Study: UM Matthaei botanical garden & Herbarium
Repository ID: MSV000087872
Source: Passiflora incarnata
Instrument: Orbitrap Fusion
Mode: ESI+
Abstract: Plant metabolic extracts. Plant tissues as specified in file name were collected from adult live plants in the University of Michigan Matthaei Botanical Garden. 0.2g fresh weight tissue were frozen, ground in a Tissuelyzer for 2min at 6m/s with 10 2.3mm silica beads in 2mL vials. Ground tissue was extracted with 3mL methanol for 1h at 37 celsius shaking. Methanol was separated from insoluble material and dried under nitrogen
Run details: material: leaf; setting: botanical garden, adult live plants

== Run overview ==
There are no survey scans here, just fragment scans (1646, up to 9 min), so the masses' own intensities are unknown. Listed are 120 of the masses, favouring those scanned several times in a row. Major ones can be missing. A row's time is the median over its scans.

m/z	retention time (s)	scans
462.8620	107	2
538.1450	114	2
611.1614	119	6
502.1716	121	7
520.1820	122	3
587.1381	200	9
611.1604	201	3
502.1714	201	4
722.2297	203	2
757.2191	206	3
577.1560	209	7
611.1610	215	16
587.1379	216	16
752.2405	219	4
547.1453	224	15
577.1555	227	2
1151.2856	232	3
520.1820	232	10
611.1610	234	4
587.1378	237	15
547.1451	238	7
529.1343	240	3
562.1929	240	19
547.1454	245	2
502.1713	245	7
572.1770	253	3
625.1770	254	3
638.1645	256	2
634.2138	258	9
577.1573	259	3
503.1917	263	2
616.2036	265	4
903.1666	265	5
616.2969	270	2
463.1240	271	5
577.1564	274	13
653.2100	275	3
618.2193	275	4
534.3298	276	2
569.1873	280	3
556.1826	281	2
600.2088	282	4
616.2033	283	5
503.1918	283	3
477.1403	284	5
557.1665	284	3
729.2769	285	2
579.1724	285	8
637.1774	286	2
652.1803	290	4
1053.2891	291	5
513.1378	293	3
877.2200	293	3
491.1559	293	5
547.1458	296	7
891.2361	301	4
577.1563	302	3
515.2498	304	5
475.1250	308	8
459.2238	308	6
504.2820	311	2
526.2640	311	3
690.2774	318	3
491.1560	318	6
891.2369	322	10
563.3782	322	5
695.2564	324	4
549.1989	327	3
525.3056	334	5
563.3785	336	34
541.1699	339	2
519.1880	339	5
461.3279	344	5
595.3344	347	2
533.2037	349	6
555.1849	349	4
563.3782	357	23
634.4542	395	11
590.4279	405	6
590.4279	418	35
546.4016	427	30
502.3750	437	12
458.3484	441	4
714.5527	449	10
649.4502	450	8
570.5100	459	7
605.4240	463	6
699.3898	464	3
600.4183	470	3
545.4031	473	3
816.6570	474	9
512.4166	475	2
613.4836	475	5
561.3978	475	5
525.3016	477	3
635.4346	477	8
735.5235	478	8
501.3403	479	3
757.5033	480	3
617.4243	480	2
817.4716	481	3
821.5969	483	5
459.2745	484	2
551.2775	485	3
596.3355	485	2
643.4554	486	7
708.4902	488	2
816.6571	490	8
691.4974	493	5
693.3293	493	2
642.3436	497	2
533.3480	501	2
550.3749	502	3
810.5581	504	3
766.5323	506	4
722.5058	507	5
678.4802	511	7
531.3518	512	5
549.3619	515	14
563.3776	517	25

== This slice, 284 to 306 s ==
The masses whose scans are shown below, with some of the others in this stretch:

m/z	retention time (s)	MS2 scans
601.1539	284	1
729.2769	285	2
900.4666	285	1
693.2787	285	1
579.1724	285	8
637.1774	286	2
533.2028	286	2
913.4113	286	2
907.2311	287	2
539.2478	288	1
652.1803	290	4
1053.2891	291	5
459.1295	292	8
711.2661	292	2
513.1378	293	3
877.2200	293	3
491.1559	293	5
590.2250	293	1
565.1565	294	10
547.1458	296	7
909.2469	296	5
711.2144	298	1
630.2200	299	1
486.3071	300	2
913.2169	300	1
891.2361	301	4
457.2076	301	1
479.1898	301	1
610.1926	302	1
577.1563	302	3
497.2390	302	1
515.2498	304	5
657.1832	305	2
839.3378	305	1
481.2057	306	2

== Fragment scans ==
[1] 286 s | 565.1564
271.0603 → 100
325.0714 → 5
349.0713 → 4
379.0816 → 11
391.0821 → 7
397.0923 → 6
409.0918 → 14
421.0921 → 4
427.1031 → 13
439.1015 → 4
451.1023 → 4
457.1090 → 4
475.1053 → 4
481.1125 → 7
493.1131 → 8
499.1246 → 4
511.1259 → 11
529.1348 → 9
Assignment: Likely formula C26H28O14 ([M+H]+, ion C26H29O14+).
Fragment ions:
271.0603: C15H11O5+
325.0714: C18H13O6+
397.0923: C21H17O8+
427.1031: C22H19O9+
481.1125: C25H21O10+
493.1131: C26H21O10+
499.1246: C25H23O11+
511.1259: C26H23O11+
529.1348: C26H25O12+

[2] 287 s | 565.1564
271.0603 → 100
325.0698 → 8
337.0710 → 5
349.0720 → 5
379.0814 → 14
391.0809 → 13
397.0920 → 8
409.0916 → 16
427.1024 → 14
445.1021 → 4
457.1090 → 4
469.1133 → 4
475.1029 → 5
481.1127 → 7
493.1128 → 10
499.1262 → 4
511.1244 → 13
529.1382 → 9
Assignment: Likely formula C26H28O14 ([M+H]+, ion C26H29O14+).
Fragment ions:
271.0603: C15H11O5+
325.0698: C18H13O6+
337.0710: C19H13O6+
397.0920: C21H17O8+
427.1024: C22H19O9+
469.1133: C24H21O10+
475.1029: C26H19O9+
481.1127: C25H21O10+
493.1128: C26H21O10+
499.1262: C25H23O11+
511.1244: C26H23O11+

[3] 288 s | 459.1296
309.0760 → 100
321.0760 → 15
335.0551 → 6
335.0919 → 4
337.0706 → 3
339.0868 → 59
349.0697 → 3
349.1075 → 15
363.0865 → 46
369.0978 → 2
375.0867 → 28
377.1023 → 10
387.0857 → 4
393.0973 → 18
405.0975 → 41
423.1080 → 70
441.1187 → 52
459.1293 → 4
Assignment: Likely formula C23H22O10 ([M+H]+, ion C23H23O10+).
Fragment ions:
309.0760: C18H13O5+
321.0760: C19H13O5+
339.0868: C19H15O6+
349.1075: C21H17O5+
363.0865: C21H15O6+
375.0867: C22H15O6+
377.1023: C22H17O6+
387.0857: C23H15O6+
393.0973: C22H17O7+
405.0975: C23H17O7+
423.1080: C23H19O8+
441.1187: C23H21O9+
459.1293: precursor

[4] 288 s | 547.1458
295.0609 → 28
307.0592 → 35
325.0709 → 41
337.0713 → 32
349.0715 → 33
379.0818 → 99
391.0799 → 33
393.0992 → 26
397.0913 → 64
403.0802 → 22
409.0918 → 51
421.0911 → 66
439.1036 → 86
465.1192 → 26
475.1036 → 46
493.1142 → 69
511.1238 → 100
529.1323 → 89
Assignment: Composition C26H27O13+; not identified further. Class: Flavonoids.
Fragment ions:
295.0609: C17H11O5+
307.0592: C18H11O5+
325.0709: C18H13O6+
337.0713: C19H13O6+
349.0715: C20H13O6+
379.0818: C21H15O7+
393.0992: C22H17O7+
397.0913: C21H17O8+
403.0802: C23H15O7+
409.0918: C22H17O8+
421.0911: C23H17O8+
439.1036: C23H19O9+
465.1192: C25H21O9+
475.1036: C26H19O9+
493.1142: C26H21O10+
511.1238: C26H23O11+
529.1323: C26H25O12+

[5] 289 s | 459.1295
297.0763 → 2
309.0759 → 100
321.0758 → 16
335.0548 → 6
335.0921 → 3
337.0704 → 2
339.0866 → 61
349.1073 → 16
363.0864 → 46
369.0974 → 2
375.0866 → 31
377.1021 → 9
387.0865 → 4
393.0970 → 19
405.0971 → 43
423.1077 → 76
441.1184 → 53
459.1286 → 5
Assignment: Likely formula C23H22O10 ([M+H]+, ion C23H23O10+).
Fragment ions:
309.0759: C18H13O5+
321.0758: C19H13O5+
339.0866: C19H15O6+
349.1073: C21H17O5+
363.0864: C21H15O6+
375.0866: C22H15O6+
377.1021: C22H17O6+
393.0970: C22H17O7+
405.0971: C23H17O7+
423.1077: C23H19O8+
441.1184: C23H21O9+
459.1286: precursor

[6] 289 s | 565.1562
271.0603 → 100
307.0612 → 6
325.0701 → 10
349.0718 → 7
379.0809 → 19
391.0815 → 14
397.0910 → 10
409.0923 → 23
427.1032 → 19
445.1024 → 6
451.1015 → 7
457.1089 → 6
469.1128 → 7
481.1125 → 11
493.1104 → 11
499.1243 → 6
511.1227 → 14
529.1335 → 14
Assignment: Likely formula C26H28O14 ([M+H]+, ion C26H29O14+).
Fragment ions:
271.0603: C15H11O5+
307.0612: C18H11O5+
325.0701: C18H13O6+
397.0910: C21H17O8+
427.1032: C22H19O9+
451.1015: C24H19O9+
469.1128: C24H21O10+
481.1125: C25H21O10+
499.1243: C25H23O11+
511.1227: C26H23O11+
529.1335: C26H25O12+

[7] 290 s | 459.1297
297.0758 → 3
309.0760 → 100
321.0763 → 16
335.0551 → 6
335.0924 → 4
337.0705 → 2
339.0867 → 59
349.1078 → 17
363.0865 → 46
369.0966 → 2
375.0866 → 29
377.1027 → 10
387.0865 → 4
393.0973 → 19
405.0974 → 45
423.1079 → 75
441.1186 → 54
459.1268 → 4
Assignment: Level 3: related to the [M+H-H2O]+ ion of Eriodictyol-7-O-glucoside, O=C1CC(c2ccc(O)c(O)c2)Oc2cc(OC3OC(CO)C(O)C(O)C3O)cc(O)c21, with +C2H2 (+26.0157 Da). That gives C23H23O10+. The scaffold is a hypothesis.
Fragment ions:
297.0758: C17H13O5+
309.0760: C18H13O5+
321.0763: C19H13O5+
335.0924: C20H15O5+
337.0705: C19H13O6+
339.0867: C19H15O6+
349.1078: C21H17O5+
363.0865: C21H15O6+
375.0866: C22H15O6+
387.0865: C23H15O6+
393.0973: C22H17O7+
405.0974: C23H17O7+
423.1079: C23H19O8+
441.1186: C23H21O9+
459.1268: precursor

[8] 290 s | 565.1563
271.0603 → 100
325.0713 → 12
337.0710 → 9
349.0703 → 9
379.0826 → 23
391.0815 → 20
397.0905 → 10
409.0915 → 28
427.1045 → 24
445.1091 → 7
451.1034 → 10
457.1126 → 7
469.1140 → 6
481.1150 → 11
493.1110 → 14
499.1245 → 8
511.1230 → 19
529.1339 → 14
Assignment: Likely formula C26H28O14 ([M+H]+, ion C26H29O14+).
Fragment ions:
271.0603: C15H11O5+
325.0713: C18H13O6+
337.0710: C19H13O6+
397.0905: C21H17O8+
427.1045: C22H19O9+
451.1034: C24H19O9+
457.1126: C23H21O10+
469.1140: C24H21O10+
481.1150: C25H21O10+
493.1110: C26H21O10+
499.1245: C25H23O11+
511.1230: C26H23O11+
529.1339: C26H25O12+

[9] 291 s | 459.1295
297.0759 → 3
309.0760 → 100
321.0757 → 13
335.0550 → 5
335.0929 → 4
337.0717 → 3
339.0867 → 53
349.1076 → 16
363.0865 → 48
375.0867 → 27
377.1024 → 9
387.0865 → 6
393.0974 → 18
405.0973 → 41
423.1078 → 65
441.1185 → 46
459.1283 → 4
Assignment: Likely formula C23H22O10 ([M+H]+, ion C23H23O10+).
Fragment ions:
309.0760: C18H13O5+
321.0757: C19H13O5+
339.0867: C19H15O6+
349.1076: C21H17O5+
363.0865: C21H15O6+
375.0867: C22H15O6+
377.1024: C22H17O6+
387.0865: C23H15O6+
393.0974: C22H17O7+
405.0973: C23H17O7+
423.1078: C23H19O8+
441.1185: C23H21O9+
459.1283: precursor

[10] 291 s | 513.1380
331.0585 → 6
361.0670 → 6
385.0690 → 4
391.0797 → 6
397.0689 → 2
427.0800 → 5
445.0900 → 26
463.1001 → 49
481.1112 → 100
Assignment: Likely formula C24H26O11 ([M+Na]+, ion C24H26NaO11+). This ion alone may not settle the call.
Fragment ions:
331.0585: C18H12NaO5+
361.0670: C19H14NaO6+
481.1112: C23H22NaO10+

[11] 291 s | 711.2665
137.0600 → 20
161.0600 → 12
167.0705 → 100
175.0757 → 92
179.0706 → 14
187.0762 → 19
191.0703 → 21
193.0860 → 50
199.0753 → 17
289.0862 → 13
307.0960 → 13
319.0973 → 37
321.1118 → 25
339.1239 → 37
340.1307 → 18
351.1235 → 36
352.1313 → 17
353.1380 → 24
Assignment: Ion formula probably C37H43O14+.
Fragment ions:
137.0600: C8H9O2+
161.0600: C10H9O2+
167.0705: C9H11O3+
175.0757: C11H11O2+
179.0706: C10H11O3+
187.0762: C12H11O2+
191.0703: C11H11O3+
193.0860: C11H13O3+
199.0753: C13H11O2+
289.0862: C19H13O3+
307.0960: C19H15O4+
319.0973: C20H15O4+
321.1118: C20H17O4+
339.1239: C20H19O5+
340.1307: C20H20O5+•
351.1235: C21H19O5+
352.1313: C21H20O5+•
353.1380: C21H21O5+

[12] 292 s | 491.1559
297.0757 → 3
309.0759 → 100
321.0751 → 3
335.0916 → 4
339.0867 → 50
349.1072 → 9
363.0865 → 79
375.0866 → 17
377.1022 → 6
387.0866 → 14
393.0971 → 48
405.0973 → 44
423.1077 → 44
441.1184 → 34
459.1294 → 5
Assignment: Appears at about the same time as scan 10, and together they fit one molecule, C24H26O11, as [M+Na]+ there and [M+H]+ here. The ion is then C24H27O11+.
Fragment ions:
309.0759: C18H13O5+
339.0867: C19H15O6+
349.1072: C21H17O5+
363.0865: C21H15O6+
375.0866: C22H15O6+
377.1022: C22H17O6+
387.0866: C23H15O6+
393.0971: C22H17O7+
405.0973: C23H17O7+
423.1077: C23H19O8+
441.1184: C23H21O9+
459.1294: C23H23O10+

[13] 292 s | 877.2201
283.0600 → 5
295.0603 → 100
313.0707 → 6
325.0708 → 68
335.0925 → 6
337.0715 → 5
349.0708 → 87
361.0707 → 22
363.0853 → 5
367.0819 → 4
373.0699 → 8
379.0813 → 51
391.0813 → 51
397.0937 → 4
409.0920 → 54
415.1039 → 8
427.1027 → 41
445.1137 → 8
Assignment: Tentatively O=c1cc(-c2ccc(O)cc2)oc2c(Cc3c(O)c(C4OC(CO)C(O)C(O)C4O)c(O)c4c(=O)cc(-c5ccc(O)cc5)oc34)c(O)c(C3OC(CO)C(O)C(O)C3O)c(O)c12 or a related isomer (C43H40O20, [M+H]+).
Chance of each structure for C43H40O20 [M+H]+:
O=c1cc(-c2ccc(O)cc2)oc2c(Cc3c(O)c(C4OC(CO)C(O)C(O)C4O)c(O)c4c(=O)cc(-c5ccc(O)cc5)oc34)c(O)c(C3OC(CO)C(O)C(O)C3O)c(O)c12 35%
not listed 65%
Fragment ions:
283.0600: C16H11O5+
295.0603: C17H11O5+
313.0707: C17H13O6+
325.0708: C18H13O6+
335.0925: C20H15O5+
337.0715: C19H13O6+
349.0708: C20H13O6+
361.0707: C21H13O6+
363.0853: C21H15O6+
367.0819: C20H15O7+
373.0699: C22H13O6+
379.0813: C21H15O7+
391.0813: C22H15O7+
397.0937: C21H17O8+
409.0920: C22H17O8+
415.1039: C21H19O9+
427.1027: C22H19O9+
445.1137: C22H21O10+

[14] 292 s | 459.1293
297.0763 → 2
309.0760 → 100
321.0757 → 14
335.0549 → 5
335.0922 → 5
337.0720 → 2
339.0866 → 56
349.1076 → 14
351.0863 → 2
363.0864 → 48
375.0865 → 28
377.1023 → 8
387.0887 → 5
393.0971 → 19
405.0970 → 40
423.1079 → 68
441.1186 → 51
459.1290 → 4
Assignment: Likely formula C23H22O10 ([M+H]+, ion C23H23O10+).
Fragment ions:
309.0760: C18H13O5+
321.0757: C19H13O5+
335.0922: C20H15O5+
339.0866: C19H15O6+
349.1076: C21H17O5+
363.0864: C21H15O6+
375.0865: C22H15O6+
377.1023: C22H17O6+
387.0887: C23H15O6+
393.0971: C22H17O7+
405.0970: C23H17O7+
423.1079: C23H19O8+
441.1186: C23H21O9+
459.1290: precursor

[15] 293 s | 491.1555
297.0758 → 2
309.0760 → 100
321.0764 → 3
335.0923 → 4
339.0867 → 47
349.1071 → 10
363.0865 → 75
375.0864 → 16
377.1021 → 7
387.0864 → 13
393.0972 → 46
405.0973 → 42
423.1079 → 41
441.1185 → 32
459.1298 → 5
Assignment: Elutes with scan 10, and together they fit one molecule, C24H26O11, as [M+Na]+ there and [M+H]+ here. So this ion is probably C24H27O11+.
Fragment ions:
309.0760: C18H13O5+
339.0867: C19H15O6+
349.1071: C21H17O5+
363.0865: C21H15O6+
375.0864: C22H15O6+
377.1021: C22H17O6+
387.0864: C23H15O6+
393.0972: C22H17O7+
405.0973: C23H17O7+
423.1079: C23H19O8+
441.1185: C23H21O9+
459.1298: C23H23O10+

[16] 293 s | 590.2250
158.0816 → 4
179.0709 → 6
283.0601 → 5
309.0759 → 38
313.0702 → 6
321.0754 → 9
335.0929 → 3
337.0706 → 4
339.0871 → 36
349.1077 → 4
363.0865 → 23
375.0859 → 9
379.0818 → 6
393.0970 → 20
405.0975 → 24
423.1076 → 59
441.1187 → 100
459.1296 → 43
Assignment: Ion formula probably C28H33N5NaO8+. This ion alone may not settle the call.
Fragment ions:
158.0816: C7H12NO3+
179.0709: C10H11O3+
363.0865: C21H15O6+
379.0818: C21H15O7+
405.0975: C23H17O7+

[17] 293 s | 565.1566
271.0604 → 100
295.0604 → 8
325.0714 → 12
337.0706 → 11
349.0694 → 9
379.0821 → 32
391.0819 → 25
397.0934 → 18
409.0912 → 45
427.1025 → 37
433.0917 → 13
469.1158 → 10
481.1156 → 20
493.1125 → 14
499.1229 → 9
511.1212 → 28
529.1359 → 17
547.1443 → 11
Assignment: Likely formula C26H28O14 ([M+H]+, ion C26H29O14+).
Fragment ions:
271.0604: C15H11O5+
295.0604: C17H11O5+
325.0714: C18H13O6+
337.0706: C19H13O6+
397.0934: C21H17O8+
427.1025: C22H19O9+
433.0917: C24H17O8+
469.1158: C24H21O10+
481.1156: C25H21O10+
493.1125: C26H21O10+
499.1229: C25H23O11+
529.1359: C26H25O12+
547.1443: C26H27O13+

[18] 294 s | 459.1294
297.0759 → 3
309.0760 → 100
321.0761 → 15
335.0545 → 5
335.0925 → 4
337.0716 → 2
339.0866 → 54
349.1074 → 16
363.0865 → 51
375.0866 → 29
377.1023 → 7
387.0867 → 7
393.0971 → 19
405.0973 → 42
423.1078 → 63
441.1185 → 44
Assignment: Likely formula C23H22O10 ([M+H]+, ion C23H23O10+).
Fragment ions:
309.0760: C18H13O5+
321.0761: C19H13O5+
335.0925: C20H15O5+
339.0866: C19H15O6+
349.1074: C21H17O5+
363.0865: C21H15O6+
375.0866: C22H15O6+
377.1023: C22H17O6+
387.0867: C23H15O6+
393.0971: C22H17O7+
405.0973: C23H17O7+
423.1078: C23H19O8+
441.1185: C23H21O9+

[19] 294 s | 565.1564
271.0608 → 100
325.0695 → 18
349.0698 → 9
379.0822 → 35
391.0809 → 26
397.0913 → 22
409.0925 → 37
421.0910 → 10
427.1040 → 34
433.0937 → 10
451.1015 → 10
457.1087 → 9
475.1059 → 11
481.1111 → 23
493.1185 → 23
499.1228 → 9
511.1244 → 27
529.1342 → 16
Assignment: Likely formula C26H28O14 ([M+H]+, ion C26H29O14+).
Fragment ions:
271.0608: C15H11O5+
325.0695: C18H13O6+
397.0913: C21H17O8+
421.0910: C23H17O8+
427.1040: C22H19O9+
433.0937: C24H17O8+
451.1015: C24H19O9+
481.1111: C25H21O10+
499.1228: C25H23O11+
511.1244: C26H23O11+
529.1342: C26H25O12+

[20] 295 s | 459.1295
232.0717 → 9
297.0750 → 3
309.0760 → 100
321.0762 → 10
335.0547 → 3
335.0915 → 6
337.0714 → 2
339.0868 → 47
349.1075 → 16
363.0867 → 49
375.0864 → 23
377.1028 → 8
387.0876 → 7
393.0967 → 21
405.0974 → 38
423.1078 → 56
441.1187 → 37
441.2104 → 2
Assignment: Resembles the [M+H-H2O]+ spectrum of Eriodictyol-7-O-glucoside (O=C1CC(c2ccc(O)c(O)c2)Oc2cc(OC3OC(CO)C(O)C(O)C3O)cc(O)c21, m/z 433.1129); the precursor differs by +C2H2. That gives C23H23O10+. The scaffold is a hypothesis.
Fragment ions:
297.0750: C17H13O5+
309.0760: C18H13O5+
321.0762: C19H13O5+
335.0915: C20H15O5+
337.0714: C19H13O6+
339.0868: C19H15O6+
349.1075: C21H17O5+
363.0867: C21H15O6+
375.0864: C22H15O6+
387.0876: C23H15O6+
393.0967: C22H17O7+
405.0974: C23H17O7+
423.1078: C23H19O8+
441.1187: C23H21O9+

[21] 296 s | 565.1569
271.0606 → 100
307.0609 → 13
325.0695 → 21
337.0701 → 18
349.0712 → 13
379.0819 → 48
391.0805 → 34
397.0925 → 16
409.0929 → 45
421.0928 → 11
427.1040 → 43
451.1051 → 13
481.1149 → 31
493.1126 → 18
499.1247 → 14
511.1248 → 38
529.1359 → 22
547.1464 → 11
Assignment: Likely formula C26H28O14 ([M+H]+, ion C26H29O14+).
Fragment ions:
271.0606: C15H11O5+
307.0609: C18H11O5+
325.0695: C18H13O6+
337.0701: C19H13O6+
397.0925: C21H17O8+
421.0928: C23H17O8+
427.1040: C22H19O9+
451.1051: C24H19O9+
481.1149: C25H21O10+
493.1126: C26H21O10+
499.1247: C25H23O11+
511.1248: C26H23O11+
529.1359: C26H25O12+
547.1464: C26H27O13+

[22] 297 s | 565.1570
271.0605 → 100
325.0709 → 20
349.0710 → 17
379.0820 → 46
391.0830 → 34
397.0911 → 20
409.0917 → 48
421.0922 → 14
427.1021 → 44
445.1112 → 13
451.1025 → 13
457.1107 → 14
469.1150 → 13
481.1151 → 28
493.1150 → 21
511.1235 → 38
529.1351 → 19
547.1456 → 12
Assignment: Likely formula C26H28O14 ([M+H]+, ion C26H29O14+).
Fragment ions:
271.0605: C15H11O5+
325.0709: C18H13O6+
397.0911: C21H17O8+
421.0922: C23H17O8+
427.1021: C22H19O9+
445.1112: C22H21O10+
451.1025: C24H19O9+
469.1150: C24H21O10+
481.1151: C25H21O10+
493.1150: C26H21O10+
511.1235: C26H23O11+
529.1351: C26H25O12+
547.1456: C26H27O13+

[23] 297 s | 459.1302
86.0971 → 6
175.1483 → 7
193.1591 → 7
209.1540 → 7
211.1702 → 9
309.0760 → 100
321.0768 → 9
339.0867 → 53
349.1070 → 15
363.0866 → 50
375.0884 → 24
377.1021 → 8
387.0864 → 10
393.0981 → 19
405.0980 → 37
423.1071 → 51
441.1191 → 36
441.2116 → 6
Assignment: Composition C23H23O10+; not identified further.
Fragment ions:
309.0760: C18H13O5+
321.0768: C19H13O5+
339.0867: C19H15O6+
349.1070: C21H17O5+
363.0866: C21H15O6+
375.0884: C22H15O6+
377.1021: C22H17O6+
387.0864: C23H15O6+
393.0981: C22H17O7+
405.0980: C23H17O7+
423.1071: C23H19O8+
441.1191: C23H21O9+

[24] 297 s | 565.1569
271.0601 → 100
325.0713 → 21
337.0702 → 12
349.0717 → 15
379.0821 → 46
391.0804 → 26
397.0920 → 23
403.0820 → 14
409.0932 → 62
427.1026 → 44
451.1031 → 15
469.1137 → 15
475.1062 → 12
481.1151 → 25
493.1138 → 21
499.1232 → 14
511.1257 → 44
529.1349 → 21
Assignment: Likely formula C26H28O14 ([M+H]+, ion C26H29O14+).
Fragment ions:
271.0601: C15H11O5+
325.0713: C18H13O6+
337.0702: C19H13O6+
397.0920: C21H17O8+
403.0820: C23H15O7+
427.1026: C22H19O9+
451.1031: C24H19O9+
469.1137: C24H21O10+
475.1062: C19H23O14+
481.1151: C25H21O10+
493.1138: C26H21O10+
499.1232: C25H23O11+
511.1257: C26H23O11+
529.1349: C26H25O12+

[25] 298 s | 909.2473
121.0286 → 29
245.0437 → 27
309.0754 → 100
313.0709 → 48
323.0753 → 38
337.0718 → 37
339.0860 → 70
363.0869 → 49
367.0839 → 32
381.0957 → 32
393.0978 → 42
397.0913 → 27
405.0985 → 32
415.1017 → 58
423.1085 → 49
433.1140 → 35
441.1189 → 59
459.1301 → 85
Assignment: Ion formula probably C42H46NaO21+. This ion alone may not settle the call.
Fragment ions:
121.0286: C7H5O2+
245.0437: C13H9O5+
309.0754: C18H13O5+
313.0709: C17H13O6+
337.0718: C19H13O6+
363.0869: C21H15O6+
367.0839: C11H20NaO12+
393.0978: C22H17O7+
405.0985: C23H17O7+
423.1085: C23H19O8+
433.1140: C21H21O10+
441.1189: C23H21O9+

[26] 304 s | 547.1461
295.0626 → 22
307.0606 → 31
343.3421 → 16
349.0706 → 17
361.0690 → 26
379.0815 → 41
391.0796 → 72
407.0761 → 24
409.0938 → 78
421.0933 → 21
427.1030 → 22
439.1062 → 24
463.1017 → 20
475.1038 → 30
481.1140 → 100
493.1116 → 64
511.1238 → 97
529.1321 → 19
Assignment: Likely formula C26H26O13 ([M+H]+, ion C26H27O13+).
Chance of each structure for C26H28O14 [M+H-H2O]+:
Schaftoside, O=c1cc(-c2ccc(O)cc2)oc2c(C3OCC(O)C(O)C3O)c(O)c(C3OC(CO)C(O)C(O)C3O)c(O)c12 9%
Isoschaftoside, O=c1cc(-c2ccc(O)cc2)oc2c(C3OC(CO)C(O)C(O)C3O)c(O)c(C3OCC(O)C(O)C3O)c(O)c12 4%
not listed 87%
Fragment ions:
307.0606: C18H11O5+
349.0706: C20H13O6+
379.0815: C21H15O7+
409.0938: C22H17O8+
421.0933: C23H17O8+
427.1030: C22H19O9+
463.1017: C25H19O9+
475.1038: C26H19O9+
481.1140: C25H21O10+
493.1116: C26H21O10+
511.1238: C26H23O11+
529.1321: C26H25O12+

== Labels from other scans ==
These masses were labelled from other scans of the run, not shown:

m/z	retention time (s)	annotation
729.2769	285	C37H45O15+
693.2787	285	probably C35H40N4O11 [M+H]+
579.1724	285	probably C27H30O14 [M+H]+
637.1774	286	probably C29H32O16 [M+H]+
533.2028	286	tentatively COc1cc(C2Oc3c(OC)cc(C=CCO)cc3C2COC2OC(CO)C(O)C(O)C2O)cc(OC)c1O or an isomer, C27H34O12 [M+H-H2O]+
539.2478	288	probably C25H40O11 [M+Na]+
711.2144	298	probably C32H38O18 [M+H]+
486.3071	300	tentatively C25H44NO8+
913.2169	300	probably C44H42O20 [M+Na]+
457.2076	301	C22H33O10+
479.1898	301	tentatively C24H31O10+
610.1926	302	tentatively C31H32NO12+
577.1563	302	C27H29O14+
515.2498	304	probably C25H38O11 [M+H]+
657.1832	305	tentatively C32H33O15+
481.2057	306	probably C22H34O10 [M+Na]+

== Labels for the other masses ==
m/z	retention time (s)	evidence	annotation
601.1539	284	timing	probably [M+Na]+ of the molecule that gives 579.1724 (C27H30O14)
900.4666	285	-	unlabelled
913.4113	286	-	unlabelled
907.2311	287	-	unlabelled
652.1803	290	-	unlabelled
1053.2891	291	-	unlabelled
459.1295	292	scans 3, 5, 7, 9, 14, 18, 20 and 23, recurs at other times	probably C23H22O10 [M+H]+ (perhaps background, or a peak's tail)
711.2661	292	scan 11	tentatively C37H43O14+
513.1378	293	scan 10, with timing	probably [M+Na]+ of the molecule that gives 491.1559 (C24H26O11)
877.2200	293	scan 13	tentatively O=c1cc(-c2ccc(O)cc2)oc2c(Cc3c(O)c(C4OC(CO)C(O)C(O)C4O)c(O)c4c(=O)cc(-c5ccc(O)cc5)oc34)c(O)c(C3OC(CO)C(O)C(O)C3O)c(O)c12 or an isomer, C43H40O20 [M+H]+
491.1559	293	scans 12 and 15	probably C24H26O11 [M+H]+
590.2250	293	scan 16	tentatively C28H33N5NaO8+
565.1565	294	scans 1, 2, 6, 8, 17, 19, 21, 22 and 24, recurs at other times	probably C26H28O14 [M+H]+ (perhaps background, or a peak's tail)
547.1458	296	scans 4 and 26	probably C26H26O13 [M+H]+
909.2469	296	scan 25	tentatively C42H46NaO21+
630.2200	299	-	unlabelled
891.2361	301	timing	probably [M+H]+ of the molecule that gives 913.2169 (C44H42O20)
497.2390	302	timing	probably [M+H-H2O]+ of the molecule that gives 515.2498 (C25H38O11)
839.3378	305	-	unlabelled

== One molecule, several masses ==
- At 285 s, 2 masses probably come from one molecule, C27H30O14: 579.1724 [M+H]+ and 601.1539 [M+Na]+.
- At 293 s, 2 masses probably come from one molecule, C24H26O11: 491.1559 [M+H]+ and 513.1378 [M+Na]+.
- At 300 s, 2 masses probably come from one molecule, C44H42O20: 913.2169 [M+Na]+ and 891.2361 [M+H]+.
- At 304 s, 2 masses probably come from one molecule, C25H38O11: 515.2498 [M+H]+ and 497.2390 [M+H-H2O]+.